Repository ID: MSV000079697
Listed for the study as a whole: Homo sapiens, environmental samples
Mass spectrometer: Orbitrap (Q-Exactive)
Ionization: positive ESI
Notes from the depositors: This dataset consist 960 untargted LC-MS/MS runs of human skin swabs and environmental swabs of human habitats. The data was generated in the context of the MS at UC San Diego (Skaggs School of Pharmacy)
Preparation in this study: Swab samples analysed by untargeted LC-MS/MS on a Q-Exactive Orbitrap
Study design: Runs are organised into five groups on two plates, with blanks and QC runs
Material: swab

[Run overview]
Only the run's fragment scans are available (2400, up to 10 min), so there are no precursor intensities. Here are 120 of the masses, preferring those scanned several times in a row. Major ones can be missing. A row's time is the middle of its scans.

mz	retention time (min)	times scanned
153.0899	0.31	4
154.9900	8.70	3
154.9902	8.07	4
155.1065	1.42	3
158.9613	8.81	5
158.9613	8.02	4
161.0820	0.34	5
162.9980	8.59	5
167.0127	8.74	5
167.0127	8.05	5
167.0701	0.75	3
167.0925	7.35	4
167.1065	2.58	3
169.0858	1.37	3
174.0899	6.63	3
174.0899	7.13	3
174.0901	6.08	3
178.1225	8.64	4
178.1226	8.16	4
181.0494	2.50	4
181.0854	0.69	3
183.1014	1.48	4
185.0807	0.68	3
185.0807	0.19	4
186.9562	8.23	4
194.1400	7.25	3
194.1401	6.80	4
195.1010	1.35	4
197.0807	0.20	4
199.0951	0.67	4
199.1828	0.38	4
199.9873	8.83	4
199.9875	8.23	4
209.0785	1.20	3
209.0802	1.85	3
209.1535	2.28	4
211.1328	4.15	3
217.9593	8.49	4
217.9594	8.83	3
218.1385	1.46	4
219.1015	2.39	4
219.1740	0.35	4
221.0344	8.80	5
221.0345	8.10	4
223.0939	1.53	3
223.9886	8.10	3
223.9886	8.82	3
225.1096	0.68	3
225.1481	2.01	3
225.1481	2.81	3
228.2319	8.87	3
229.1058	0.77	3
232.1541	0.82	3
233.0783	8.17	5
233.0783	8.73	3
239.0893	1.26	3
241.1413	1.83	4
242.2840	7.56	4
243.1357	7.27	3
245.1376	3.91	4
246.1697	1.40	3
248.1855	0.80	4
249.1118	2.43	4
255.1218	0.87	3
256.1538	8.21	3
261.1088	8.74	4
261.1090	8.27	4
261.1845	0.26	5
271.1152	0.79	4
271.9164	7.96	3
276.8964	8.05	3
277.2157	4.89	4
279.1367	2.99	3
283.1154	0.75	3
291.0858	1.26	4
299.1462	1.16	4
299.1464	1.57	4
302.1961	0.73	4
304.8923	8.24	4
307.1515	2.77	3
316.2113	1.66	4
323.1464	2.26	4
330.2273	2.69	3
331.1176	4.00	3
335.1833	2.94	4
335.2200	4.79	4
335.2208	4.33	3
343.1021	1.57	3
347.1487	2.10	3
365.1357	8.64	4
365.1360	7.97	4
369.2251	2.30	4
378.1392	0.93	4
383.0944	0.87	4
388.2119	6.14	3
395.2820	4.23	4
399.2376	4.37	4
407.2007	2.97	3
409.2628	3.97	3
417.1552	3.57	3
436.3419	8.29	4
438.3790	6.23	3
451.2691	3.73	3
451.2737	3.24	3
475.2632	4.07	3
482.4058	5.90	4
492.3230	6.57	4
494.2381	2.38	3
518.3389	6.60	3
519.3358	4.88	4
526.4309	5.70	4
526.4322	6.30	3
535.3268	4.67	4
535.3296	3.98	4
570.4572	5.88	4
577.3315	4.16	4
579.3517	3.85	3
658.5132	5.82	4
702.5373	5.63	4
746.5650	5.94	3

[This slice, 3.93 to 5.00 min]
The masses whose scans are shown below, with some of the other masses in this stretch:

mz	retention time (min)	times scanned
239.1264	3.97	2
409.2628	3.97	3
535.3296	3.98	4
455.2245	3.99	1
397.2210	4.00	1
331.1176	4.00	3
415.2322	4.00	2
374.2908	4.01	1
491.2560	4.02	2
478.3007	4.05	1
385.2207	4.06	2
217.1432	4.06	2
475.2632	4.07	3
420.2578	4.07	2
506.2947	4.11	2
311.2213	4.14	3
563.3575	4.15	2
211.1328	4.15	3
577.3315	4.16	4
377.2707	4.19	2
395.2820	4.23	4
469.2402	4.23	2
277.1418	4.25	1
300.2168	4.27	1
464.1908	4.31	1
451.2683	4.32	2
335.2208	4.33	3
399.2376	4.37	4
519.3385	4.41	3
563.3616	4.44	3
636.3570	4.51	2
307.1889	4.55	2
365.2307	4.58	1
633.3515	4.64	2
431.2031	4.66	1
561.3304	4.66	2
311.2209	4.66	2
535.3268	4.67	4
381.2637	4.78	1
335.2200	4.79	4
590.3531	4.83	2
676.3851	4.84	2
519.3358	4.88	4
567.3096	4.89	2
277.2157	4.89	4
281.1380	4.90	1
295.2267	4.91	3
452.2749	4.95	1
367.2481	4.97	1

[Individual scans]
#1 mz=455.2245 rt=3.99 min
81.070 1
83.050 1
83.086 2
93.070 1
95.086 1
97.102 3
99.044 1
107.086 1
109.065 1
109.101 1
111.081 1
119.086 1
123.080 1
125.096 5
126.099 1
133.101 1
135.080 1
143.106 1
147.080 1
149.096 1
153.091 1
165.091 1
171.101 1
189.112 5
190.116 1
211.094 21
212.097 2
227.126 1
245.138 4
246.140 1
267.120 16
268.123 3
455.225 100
Best ion formula, uncertain: C21H36NaO9+.
Peak formulas, by exact mass:
m/z 83.086 C6H11+
m/z 97.102 C7H13+
m/z 107.086 C8H11+
m/z 111.081 C7H11O+
m/z 165.091 C10H13O2+
m/z 171.101 C9H15O3+
m/z 189.112 C9H17O4+
m/z 211.094 C9H16NaO4+
m/z 245.138 C12H21O5+
m/z 267.120 C12H20NaO5+
m/z 455.225 C21H36NaO9+ (precursor)

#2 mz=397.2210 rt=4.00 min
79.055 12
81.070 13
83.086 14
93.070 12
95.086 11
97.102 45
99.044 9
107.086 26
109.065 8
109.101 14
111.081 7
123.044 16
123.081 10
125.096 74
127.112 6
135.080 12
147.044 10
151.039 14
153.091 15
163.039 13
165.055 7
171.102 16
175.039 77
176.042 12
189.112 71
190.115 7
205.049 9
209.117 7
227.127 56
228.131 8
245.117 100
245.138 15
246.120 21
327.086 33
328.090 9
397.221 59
Best ion formula, uncertain: C21H33O7+. This ion alone may not settle the call. (p = 0.75).
Peak formulas, by exact mass:
m/z 79.055 C6H7+
m/z 81.070 C6H9+
m/z 83.086 C6H11+
m/z 93.070 C7H9+
m/z 95.086 C7H11+
m/z 97.102 C7H13+
m/z 99.044 C5H7O2+
m/z 107.086 C8H11+
m/z 109.065 C7H9O+
m/z 109.101 C8H13+
m/z 111.081 C7H11O+
m/z 123.044 C7H7O2+
m/z 127.112 C8H15O+
m/z 147.044 C9H7O2+
m/z 151.039 C8H7O3+
m/z 163.039 C9H7O3+
m/z 165.055 C9H9O3+
m/z 171.102 C9H15O3+
m/z 175.039 C10H7O3+
m/z 189.112 C9H17O4+
m/z 205.049 C11H9O4+
m/z 209.117 C12H17O3+
m/z 227.127 C12H19O4+
m/z 245.138 C12H21O5+
m/z 397.221 C21H33O7+ (precursor)

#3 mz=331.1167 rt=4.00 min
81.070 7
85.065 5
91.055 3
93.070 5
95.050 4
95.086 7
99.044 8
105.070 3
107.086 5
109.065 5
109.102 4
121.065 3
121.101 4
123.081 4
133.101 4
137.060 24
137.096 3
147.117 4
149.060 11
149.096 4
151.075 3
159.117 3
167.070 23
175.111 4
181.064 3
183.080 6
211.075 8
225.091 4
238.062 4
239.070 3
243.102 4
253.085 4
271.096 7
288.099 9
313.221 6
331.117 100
C18H19O6+; most likely C18H18O6 as [M+H]+. No structure assigned. (p = 0.81).
Peak formulas, by exact mass:
m/z 81.070 C6H9+
m/z 85.065 C5H9O+
m/z 91.055 C7H7+
m/z 93.070 C7H9+
m/z 95.050 C6H7O+
m/z 95.086 C7H11+
m/z 99.044 C5H7O2+
m/z 105.070 C8H9+
m/z 107.086 C8H11+
m/z 109.065 C7H9O+
m/z 109.102 C8H13+
m/z 121.065 C8H9O+
m/z 137.060 C8H9O2+
m/z 137.096 C9H13O+
m/z 147.117 C11H15+
m/z 149.060 C9H9O2+
m/z 151.075 C9H11O2+
m/z 159.117 C12H15+
m/z 167.070 C9H11O3+
m/z 175.111 C12H15O+
m/z 181.064 C13H9O+
m/z 183.080 C13H11O+
m/z 211.075 C14H11O2+
m/z 225.091 C15H13O2+
m/z 238.062 C15H10O3+•
m/z 239.070 C15H11O3+ (loss of C3H8O3)
m/z 243.102 C15H15O3+ (loss of C3H4O3)
m/z 253.085 C16H13O3+ (loss of C2H6O3)
m/z 271.096 C16H15O4+ (loss of C2H4O2)
m/z 288.099 C16H16O5+•
m/z 331.117 C18H19O6+ (precursor)

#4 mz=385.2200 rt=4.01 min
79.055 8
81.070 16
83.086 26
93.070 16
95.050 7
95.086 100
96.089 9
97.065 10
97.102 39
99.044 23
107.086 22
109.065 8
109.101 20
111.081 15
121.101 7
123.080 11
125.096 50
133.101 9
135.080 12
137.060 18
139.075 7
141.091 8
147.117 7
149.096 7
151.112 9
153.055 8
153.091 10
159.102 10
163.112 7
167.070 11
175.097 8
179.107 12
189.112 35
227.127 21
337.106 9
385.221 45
Best ion formula, uncertain: C20H33O7+. This ion alone may not settle the call. (p = 0.73).
Peak formulas, by exact mass:
m/z 79.055 C6H7+
m/z 81.070 C6H9+
m/z 83.086 C6H11+
m/z 93.070 C7H9+
m/z 95.050 C6H7O+
m/z 95.086 C7H11+
m/z 97.065 C6H9O+
m/z 97.102 C7H13+
m/z 99.044 C5H7O2+
m/z 107.086 C8H11+
m/z 109.065 C7H9O+
m/z 109.101 C8H13+
m/z 111.081 C7H11O+
m/z 137.060 C8H9O2+
m/z 139.075 C8H11O2+
m/z 141.091 C8H13O2+
m/z 147.117 C11H15+
m/z 151.112 C10H15O+
m/z 153.055 C8H9O3+
m/z 159.102 C8H15O3+
m/z 163.112 C11H15O+
m/z 167.070 C9H11O3+
m/z 175.097 C8H15O4+
m/z 179.107 C11H15O2+
m/z 189.112 C9H17O4+
m/z 227.127 C12H19O4+
m/z 385.221 C20H33O7+ (precursor)

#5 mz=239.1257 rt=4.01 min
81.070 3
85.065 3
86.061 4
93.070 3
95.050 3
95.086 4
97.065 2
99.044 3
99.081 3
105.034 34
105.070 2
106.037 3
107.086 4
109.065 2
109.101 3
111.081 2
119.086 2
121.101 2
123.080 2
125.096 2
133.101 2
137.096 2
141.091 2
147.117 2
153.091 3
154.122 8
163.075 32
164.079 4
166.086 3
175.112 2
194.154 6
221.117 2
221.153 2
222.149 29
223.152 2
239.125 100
Composition C11H20NaO4+; not identified further. This ion alone may not settle the call.

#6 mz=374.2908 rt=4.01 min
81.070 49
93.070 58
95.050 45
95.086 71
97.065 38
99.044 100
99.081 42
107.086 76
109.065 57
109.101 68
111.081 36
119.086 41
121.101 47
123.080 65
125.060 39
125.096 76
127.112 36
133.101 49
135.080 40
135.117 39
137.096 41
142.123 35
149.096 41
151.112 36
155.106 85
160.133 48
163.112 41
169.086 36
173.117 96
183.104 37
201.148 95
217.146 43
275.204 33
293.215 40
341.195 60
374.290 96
Best ion formula, uncertain: C20H40NO5+. (p = 0.73).
Peak formulas, by exact mass:
m/z 81.070 C6H9+
m/z 93.070 C7H9+
m/z 95.050 C6H7O+
m/z 95.086 C7H11+
m/z 97.065 C6H9O+
m/z 99.044 C5H7O2+
m/z 99.081 C6H11O+
m/z 107.086 C8H11+
m/z 109.065 C7H9O+
m/z 109.101 C8H13+
m/z 111.081 C7H11O+
m/z 119.086 C9H11+
m/z 125.060 C7H9O2+
m/z 127.112 C8H15O+
m/z 135.117 C10H15+
m/z 137.096 C9H13O+
m/z 142.123 C8H16NO+
m/z 151.112 C10H15O+
m/z 155.106 C9H15O2+
m/z 160.133 C8H18NO2+
m/z 163.112 C11H15O+
m/z 169.086 C9H13O3+
m/z 173.117 C9H17O3+
m/z 201.148 C11H21O3+
m/z 374.290 C20H40NO5+ (precursor)

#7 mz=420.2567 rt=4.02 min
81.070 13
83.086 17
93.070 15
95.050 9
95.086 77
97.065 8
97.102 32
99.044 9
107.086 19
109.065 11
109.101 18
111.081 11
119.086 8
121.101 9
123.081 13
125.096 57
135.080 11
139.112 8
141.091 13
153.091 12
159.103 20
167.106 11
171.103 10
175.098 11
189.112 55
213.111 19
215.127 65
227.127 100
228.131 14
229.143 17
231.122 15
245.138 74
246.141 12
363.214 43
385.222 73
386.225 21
Best ion formula, uncertain: C20H38NO8+.
Peak formulas, by exact mass:
m/z 81.070 C6H9+
m/z 83.086 C6H11+
m/z 93.070 C7H9+
m/z 95.050 C6H7O+
m/z 95.086 C7H11+
m/z 97.065 C6H9O+
m/z 97.102 C7H13+
m/z 99.044 C5H7O2+
m/z 107.086 C8H11+
m/z 109.065 C7H9O+
m/z 109.101 C8H13+
m/z 111.081 C7H11O+
m/z 119.086 C9H11+
m/z 139.112 C9H15O+
m/z 141.091 C8H13O2+
m/z 159.103 C8H15O3+
m/z 167.106 C10H15O2+
m/z 171.103 C9H15O3+
m/z 175.098 C8H15O4+
m/z 189.112 C9H17O4+
m/z 213.111 C11H17O4+
m/z 215.127 C11H19O4+
m/z 227.127 C12H19O4+
m/z 229.143 C12H21O4+
m/z 231.122 C11H19O5+
m/z 245.138 C12H21O5+
m/z 385.222 C20H33O7+ (loss of H2O + NH3)

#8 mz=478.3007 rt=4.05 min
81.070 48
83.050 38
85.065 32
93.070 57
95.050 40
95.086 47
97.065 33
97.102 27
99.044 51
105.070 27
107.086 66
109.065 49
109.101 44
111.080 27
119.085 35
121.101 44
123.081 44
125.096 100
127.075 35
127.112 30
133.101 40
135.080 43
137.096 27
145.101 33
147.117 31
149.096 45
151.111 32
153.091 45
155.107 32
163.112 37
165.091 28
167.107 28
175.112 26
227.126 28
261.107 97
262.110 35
Best ion formula, uncertain: C23H44NO9+. (p = 0.58).
Peak formulas, by exact mass:
m/z 81.070 C6H9+
m/z 83.050 C5H7O+
m/z 85.065 C5H9O+
m/z 93.070 C7H9+
m/z 95.050 C6H7O+
m/z 95.086 C7H11+
m/z 97.065 C6H9O+
m/z 97.102 C7H13+
m/z 99.044 C5H7O2+
m/z 105.070 C8H9+
m/z 107.086 C8H11+
m/z 109.065 C7H9O+
m/z 109.101 C8H13+
m/z 111.080 C7H11O+
m/z 119.085 C9H11+
m/z 127.075 C7H11O2+
m/z 127.112 C8H15O+
m/z 137.096 C9H13O+
m/z 145.101 C11H13+
m/z 147.117 C11H15+
m/z 151.111 C10H15O+
m/z 155.107 C9H15O2+
m/z 163.112 C11H15O+
m/z 165.091 C10H13O2+
m/z 167.107 C10H15O2+
m/z 175.112 C12H15O+

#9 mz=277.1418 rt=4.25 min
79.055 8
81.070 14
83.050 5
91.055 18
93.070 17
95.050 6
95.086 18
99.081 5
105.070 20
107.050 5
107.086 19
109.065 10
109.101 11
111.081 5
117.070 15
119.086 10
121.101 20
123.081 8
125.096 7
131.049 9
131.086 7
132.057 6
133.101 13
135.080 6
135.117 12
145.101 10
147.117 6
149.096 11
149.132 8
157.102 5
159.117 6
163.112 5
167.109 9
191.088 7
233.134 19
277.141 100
Composition C14H22NaO4+; not identified further. This ion alone may not settle the call. (p = 0.90).
Peak formulas, by exact mass:
m/z 79.055 C6H7+
m/z 81.070 C6H9+
m/z 83.050 C5H7O+
m/z 91.055 C7H7+
m/z 93.070 C7H9+
m/z 95.050 C6H7O+
m/z 95.086 C7H11+
m/z 99.081 C6H11O+
m/z 105.070 C8H9+
m/z 107.050 C7H7O+
m/z 107.086 C8H11+
m/z 109.065 C7H9O+
m/z 109.101 C8H13+
m/z 111.081 C7H11O+
m/z 117.070 C9H9+
m/z 119.086 C9H11+
m/z 131.049 C9H7O+
m/z 131.086 C10H11+
m/z 132.057 C9H8O+•
m/z 135.117 C10H15+
m/z 145.101 C11H13+
m/z 147.117 C11H15+
m/z 149.132 C11H17+
m/z 157.102 C12H13+
m/z 159.117 C12H15+
m/z 163.112 C11H15O+
m/z 277.141 C14H22NaO4+ (precursor)

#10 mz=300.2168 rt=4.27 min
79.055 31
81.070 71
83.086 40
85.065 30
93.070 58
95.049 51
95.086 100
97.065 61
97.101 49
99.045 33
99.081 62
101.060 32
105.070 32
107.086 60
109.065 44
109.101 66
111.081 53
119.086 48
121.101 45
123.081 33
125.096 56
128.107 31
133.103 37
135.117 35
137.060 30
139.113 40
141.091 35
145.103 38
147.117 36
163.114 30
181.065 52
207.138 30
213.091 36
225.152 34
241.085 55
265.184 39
Composition C16H30NO4+; not identified further. (p = 0.99).
Peak formulas, by exact mass:
m/z 79.055 C6H7+
m/z 81.070 C6H9+
m/z 83.086 C6H11+
m/z 85.065 C5H9O+
m/z 93.070 C7H9+
m/z 95.049 C6H7O+
m/z 95.086 C7H11+
m/z 97.065 C6H9O+
m/z 97.101 C7H13+
m/z 99.045 C5H7O2+
m/z 99.081 C6H11O+
m/z 101.060 C5H9O2+
m/z 105.070 C8H9+
m/z 107.086 C8H11+
m/z 109.065 C7H9O+
m/z 109.101 C8H13+
m/z 111.081 C7H11O+
m/z 119.086 C9H11+
m/z 135.117 C10H15+
m/z 137.060 C8H9O2+
m/z 141.091 C8H13O2+
m/z 147.117 C11H15+
m/z 207.138 C13H19O2+

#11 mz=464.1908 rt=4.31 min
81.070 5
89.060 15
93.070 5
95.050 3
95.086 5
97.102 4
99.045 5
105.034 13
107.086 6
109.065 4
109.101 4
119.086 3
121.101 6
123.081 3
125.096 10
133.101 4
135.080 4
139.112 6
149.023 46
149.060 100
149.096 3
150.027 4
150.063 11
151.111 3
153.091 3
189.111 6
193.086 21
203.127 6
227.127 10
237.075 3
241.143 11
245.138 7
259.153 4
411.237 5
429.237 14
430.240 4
C23H30NO9+; most likely C23H26O9 as [M+NH4]+. No structure assigned. (p = 0.94).
Peak formulas, by exact mass:
m/z 81.070 C6H9+
m/z 89.060 C4H9O2+
m/z 93.070 C7H9+
m/z 95.086 C7H11+
m/z 97.102 C7H13+
m/z 99.045 C5H7O2+
m/z 105.034 C7H5O+
m/z 107.086 C8H11+
m/z 139.112 C9H15O+
m/z 149.023 C8H5O3+
m/z 149.060 C9H9O2+
m/z 189.111 C9H17O4+
m/z 193.086 C11H13O3+
m/z 203.127 C10H19O4+
m/z 227.127 C12H19O4+
m/z 241.143 C13H21O4+
m/z 245.138 C12H21O5+
m/z 259.153 C13H23O5+

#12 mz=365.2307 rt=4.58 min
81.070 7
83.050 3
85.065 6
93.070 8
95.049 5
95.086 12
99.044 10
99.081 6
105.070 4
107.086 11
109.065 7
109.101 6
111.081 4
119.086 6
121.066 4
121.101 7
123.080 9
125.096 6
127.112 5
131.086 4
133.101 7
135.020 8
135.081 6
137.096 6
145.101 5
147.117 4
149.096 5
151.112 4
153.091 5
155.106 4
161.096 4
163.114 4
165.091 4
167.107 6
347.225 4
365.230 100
Best ion formula, uncertain: C21H33O5+. (p = 0.81).
Peak formulas, by exact mass:
m/z 81.070 C6H9+
m/z 83.050 C5H7O+
m/z 85.065 C5H9O+
m/z 93.070 C7H9+
m/z 95.049 C6H7O+
m/z 95.086 C7H11+
m/z 99.044 C5H7O2+
m/z 99.081 C6H11O+
m/z 105.070 C8H9+
m/z 107.086 C8H11+
m/z 109.065 C7H9O+
m/z 109.101 C8H13+
m/z 111.081 C7H11O+
m/z 119.086 C9H11+
m/z 127.112 C8H15O+
m/z 131.086 C10H11+
m/z 137.096 C9H13O+
m/z 145.101 C11H13+
m/z 147.117 C11H15+
m/z 151.112 C10H15O+
m/z 155.106 C9H15O2+
m/z 161.096 C11H13O+
m/z 165.091 C10H13O2+
m/z 167.107 C10H15O2+
m/z 365.230 C21H33O5+ (precursor)

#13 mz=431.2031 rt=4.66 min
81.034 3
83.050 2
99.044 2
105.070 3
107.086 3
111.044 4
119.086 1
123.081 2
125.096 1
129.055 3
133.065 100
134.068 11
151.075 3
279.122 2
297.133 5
C24H31O7+; most likely C24H30O7 as [M+H]+. No structure assigned. (p = 0.92). Class: Benzene and substituted derivatives.
Peak formulas, by exact mass:
m/z 133.065 C9H9O+
m/z 297.133 C15H21O6+

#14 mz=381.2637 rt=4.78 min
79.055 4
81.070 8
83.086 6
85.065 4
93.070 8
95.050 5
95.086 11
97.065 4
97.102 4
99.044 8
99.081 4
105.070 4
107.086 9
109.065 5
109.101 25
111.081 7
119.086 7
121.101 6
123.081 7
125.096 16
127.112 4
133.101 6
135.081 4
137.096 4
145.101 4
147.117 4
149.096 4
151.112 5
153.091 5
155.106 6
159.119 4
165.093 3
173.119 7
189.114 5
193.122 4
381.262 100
Best ion formula, uncertain: C22H37O5+. (p = 0.64).
Peak formulas, by exact mass:
m/z 79.055 C6H7+
m/z 81.070 C6H9+
m/z 83.086 C6H11+
m/z 85.065 C5H9O+
m/z 93.070 C7H9+
m/z 95.050 C6H7O+
m/z 95.086 C7H11+
m/z 97.065 C6H9O+
m/z 99.044 C5H7O2+
m/z 99.081 C6H11O+
m/z 105.070 C8H9+
m/z 107.086 C8H11+
m/z 109.065 C7H9O+
m/z 109.101 C8H13+
m/z 111.081 C7H11O+
m/z 119.086 C9H11+
m/z 127.112 C8H15O+
m/z 137.096 C9H13O+
m/z 145.101 C11H13+
m/z 147.117 C11H15+
m/z 151.112 C10H15O+
m/z 155.106 C9H15O2+
m/z 193.122 C12H17O2+
m/z 381.262 C22H37O5+ (precursor)

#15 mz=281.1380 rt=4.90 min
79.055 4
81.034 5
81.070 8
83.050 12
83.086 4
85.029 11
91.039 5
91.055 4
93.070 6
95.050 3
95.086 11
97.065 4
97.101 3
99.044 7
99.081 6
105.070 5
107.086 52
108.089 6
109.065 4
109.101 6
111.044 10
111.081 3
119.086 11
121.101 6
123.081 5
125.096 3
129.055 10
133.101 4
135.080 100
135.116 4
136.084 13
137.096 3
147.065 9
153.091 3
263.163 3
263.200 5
Composition C15H21O5+; not identified further. (p = 0.99).
Chance of each structure for C15H22O6 [M+H-H2O]+:
Cc1ccc(C2OC(CO)C(O)C(C(O)CO)O2)cc1C 9%
Cc1ccc(C2OCC(O)C(C(O)C(O)CO)O2)c(C)c1 5%
none of these 86%
Peak formulas, by exact mass:
m/z 81.034 C5H5O+
m/z 81.070 C6H9+
m/z 83.050 C5H7O+
m/z 85.029 C4H5O2+
m/z 91.039 C3H7O3+
m/z 91.055 C7H7+
m/z 93.070 C7H9+
m/z 95.086 C7H11+
m/z 99.044 C5H7O2+
m/z 99.081 C6H11O+
m/z 105.070 C8H9+
m/z 107.086 C8H11+
m/z 109.065 C7H9O+
m/z 109.101 C8H13+
m/z 111.044 C6H7O2+
m/z 119.086 C9H11+
m/z 129.055 C6H9O3+
m/z 147.065 C6H11O4+

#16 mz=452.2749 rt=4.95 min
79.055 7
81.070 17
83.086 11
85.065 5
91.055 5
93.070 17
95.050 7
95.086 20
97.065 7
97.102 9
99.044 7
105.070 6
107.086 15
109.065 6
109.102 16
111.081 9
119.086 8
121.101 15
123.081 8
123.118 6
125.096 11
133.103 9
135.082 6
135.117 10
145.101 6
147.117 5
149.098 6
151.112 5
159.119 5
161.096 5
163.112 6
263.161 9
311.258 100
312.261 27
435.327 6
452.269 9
Level 3: LPE 16:1 | C21H42NO7P | [M+H]+. The chain is known only by its carbons and double bonds.
Peak formulas, by exact mass:
m/z 79.055 C6H7+
m/z 81.070 C6H9+
m/z 83.086 C6H11+
m/z 85.065 C5H9O+
m/z 91.055 C7H7+
m/z 93.070 C7H9+
m/z 95.050 C6H7O+
m/z 95.086 C7H11+
m/z 97.065 C6H9O+
m/z 97.102 C7H13+
m/z 99.044 C5H7O2+
m/z 105.070 C8H9+
m/z 107.086 C8H11+
m/z 109.065 C7H9O+
m/z 109.102 C8H13+
m/z 111.081 C7H11O+
m/z 119.086 C9H11+
m/z 135.117 C10H15+
m/z 145.101 C11H13+
m/z 147.117 C11H15+
m/z 151.112 C10H15O+
m/z 161.096 C11H13O+
m/z 163.112 C11H15O+
m/z 311.258 C19H35O3+

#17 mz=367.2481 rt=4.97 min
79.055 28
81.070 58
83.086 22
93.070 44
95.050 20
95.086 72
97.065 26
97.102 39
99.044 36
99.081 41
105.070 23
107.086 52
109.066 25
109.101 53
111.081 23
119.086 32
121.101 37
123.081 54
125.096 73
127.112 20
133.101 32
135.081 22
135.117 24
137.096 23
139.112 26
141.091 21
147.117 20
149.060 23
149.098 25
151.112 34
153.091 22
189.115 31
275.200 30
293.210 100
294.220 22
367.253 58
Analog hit: FA 18:2;O3 | [M+H-H2O]+ | delta +56.0262 | +C3H4O. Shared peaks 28, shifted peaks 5. Ion formula C21H35O5+. The scaffold is a hypothesis.
Peak formulas, by exact mass:
m/z 79.055 C6H7+
m/z 81.070 C6H9+
m/z 83.086 C6H11+
m/z 93.070 C7H9+
m/z 95.050 C6H7O+
m/z 95.086 C7H11+
m/z 97.065 C6H9O+
m/z 97.102 C7H13+
m/z 105.070 C8H9+
m/z 107.086 C8H11+
m/z 109.101 C8H13+
m/z 111.081 C7H11O+
m/z 119.086 C9H11+
m/z 135.117 C10H15+
m/z 137.096 C9H13O+
m/z 139.112 C9H15O+
m/z 147.117 C11H15+
m/z 151.112 C10H15O+
m/z 275.200 C18H27O2+ (loss of C3H8O3)
m/z 293.210 C18H29O3+ (loss of C3H6O2)

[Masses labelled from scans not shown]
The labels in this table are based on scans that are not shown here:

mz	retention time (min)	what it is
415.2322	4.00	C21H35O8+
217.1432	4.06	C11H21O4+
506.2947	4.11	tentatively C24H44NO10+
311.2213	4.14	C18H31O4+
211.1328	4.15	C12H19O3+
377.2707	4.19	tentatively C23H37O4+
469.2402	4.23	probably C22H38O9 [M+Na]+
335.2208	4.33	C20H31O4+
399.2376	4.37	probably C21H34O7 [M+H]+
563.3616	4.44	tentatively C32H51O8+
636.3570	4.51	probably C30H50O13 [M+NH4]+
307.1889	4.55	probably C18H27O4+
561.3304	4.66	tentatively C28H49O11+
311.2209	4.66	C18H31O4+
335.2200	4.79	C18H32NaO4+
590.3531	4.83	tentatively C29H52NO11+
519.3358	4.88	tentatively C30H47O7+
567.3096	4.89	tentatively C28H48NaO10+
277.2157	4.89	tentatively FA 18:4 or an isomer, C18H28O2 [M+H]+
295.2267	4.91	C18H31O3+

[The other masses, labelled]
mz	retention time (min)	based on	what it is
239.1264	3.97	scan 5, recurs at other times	probably C11H20NaO4+ (perhaps background, or a peak's tail)
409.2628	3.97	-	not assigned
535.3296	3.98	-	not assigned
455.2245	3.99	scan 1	tentatively C21H36NaO9+
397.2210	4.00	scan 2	tentatively C21H33O7+
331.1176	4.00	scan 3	probably C18H18O6 [M+H]+
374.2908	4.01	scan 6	tentatively C20H40NO5+
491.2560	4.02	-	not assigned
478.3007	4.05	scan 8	tentatively C23H44NO9+
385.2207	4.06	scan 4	tentatively C20H33O7+
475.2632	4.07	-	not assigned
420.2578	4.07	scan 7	tentatively C20H38NO8+
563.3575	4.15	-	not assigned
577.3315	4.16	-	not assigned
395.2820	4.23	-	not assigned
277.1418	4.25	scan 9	probably C14H22NaO4+
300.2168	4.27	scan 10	C16H30NO4+
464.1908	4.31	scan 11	probably C23H26O9 [M+NH4]+
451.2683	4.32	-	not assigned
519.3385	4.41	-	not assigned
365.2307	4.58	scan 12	tentatively C21H33O5+
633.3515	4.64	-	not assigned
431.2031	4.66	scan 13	probably C24H30O7 [M+H]+
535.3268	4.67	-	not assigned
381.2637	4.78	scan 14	tentatively C22H37O5+
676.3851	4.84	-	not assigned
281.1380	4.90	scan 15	C15H21O5+
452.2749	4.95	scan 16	LPE 16:1, C21H42NO7P [M+H]+
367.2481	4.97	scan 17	C21H35O5+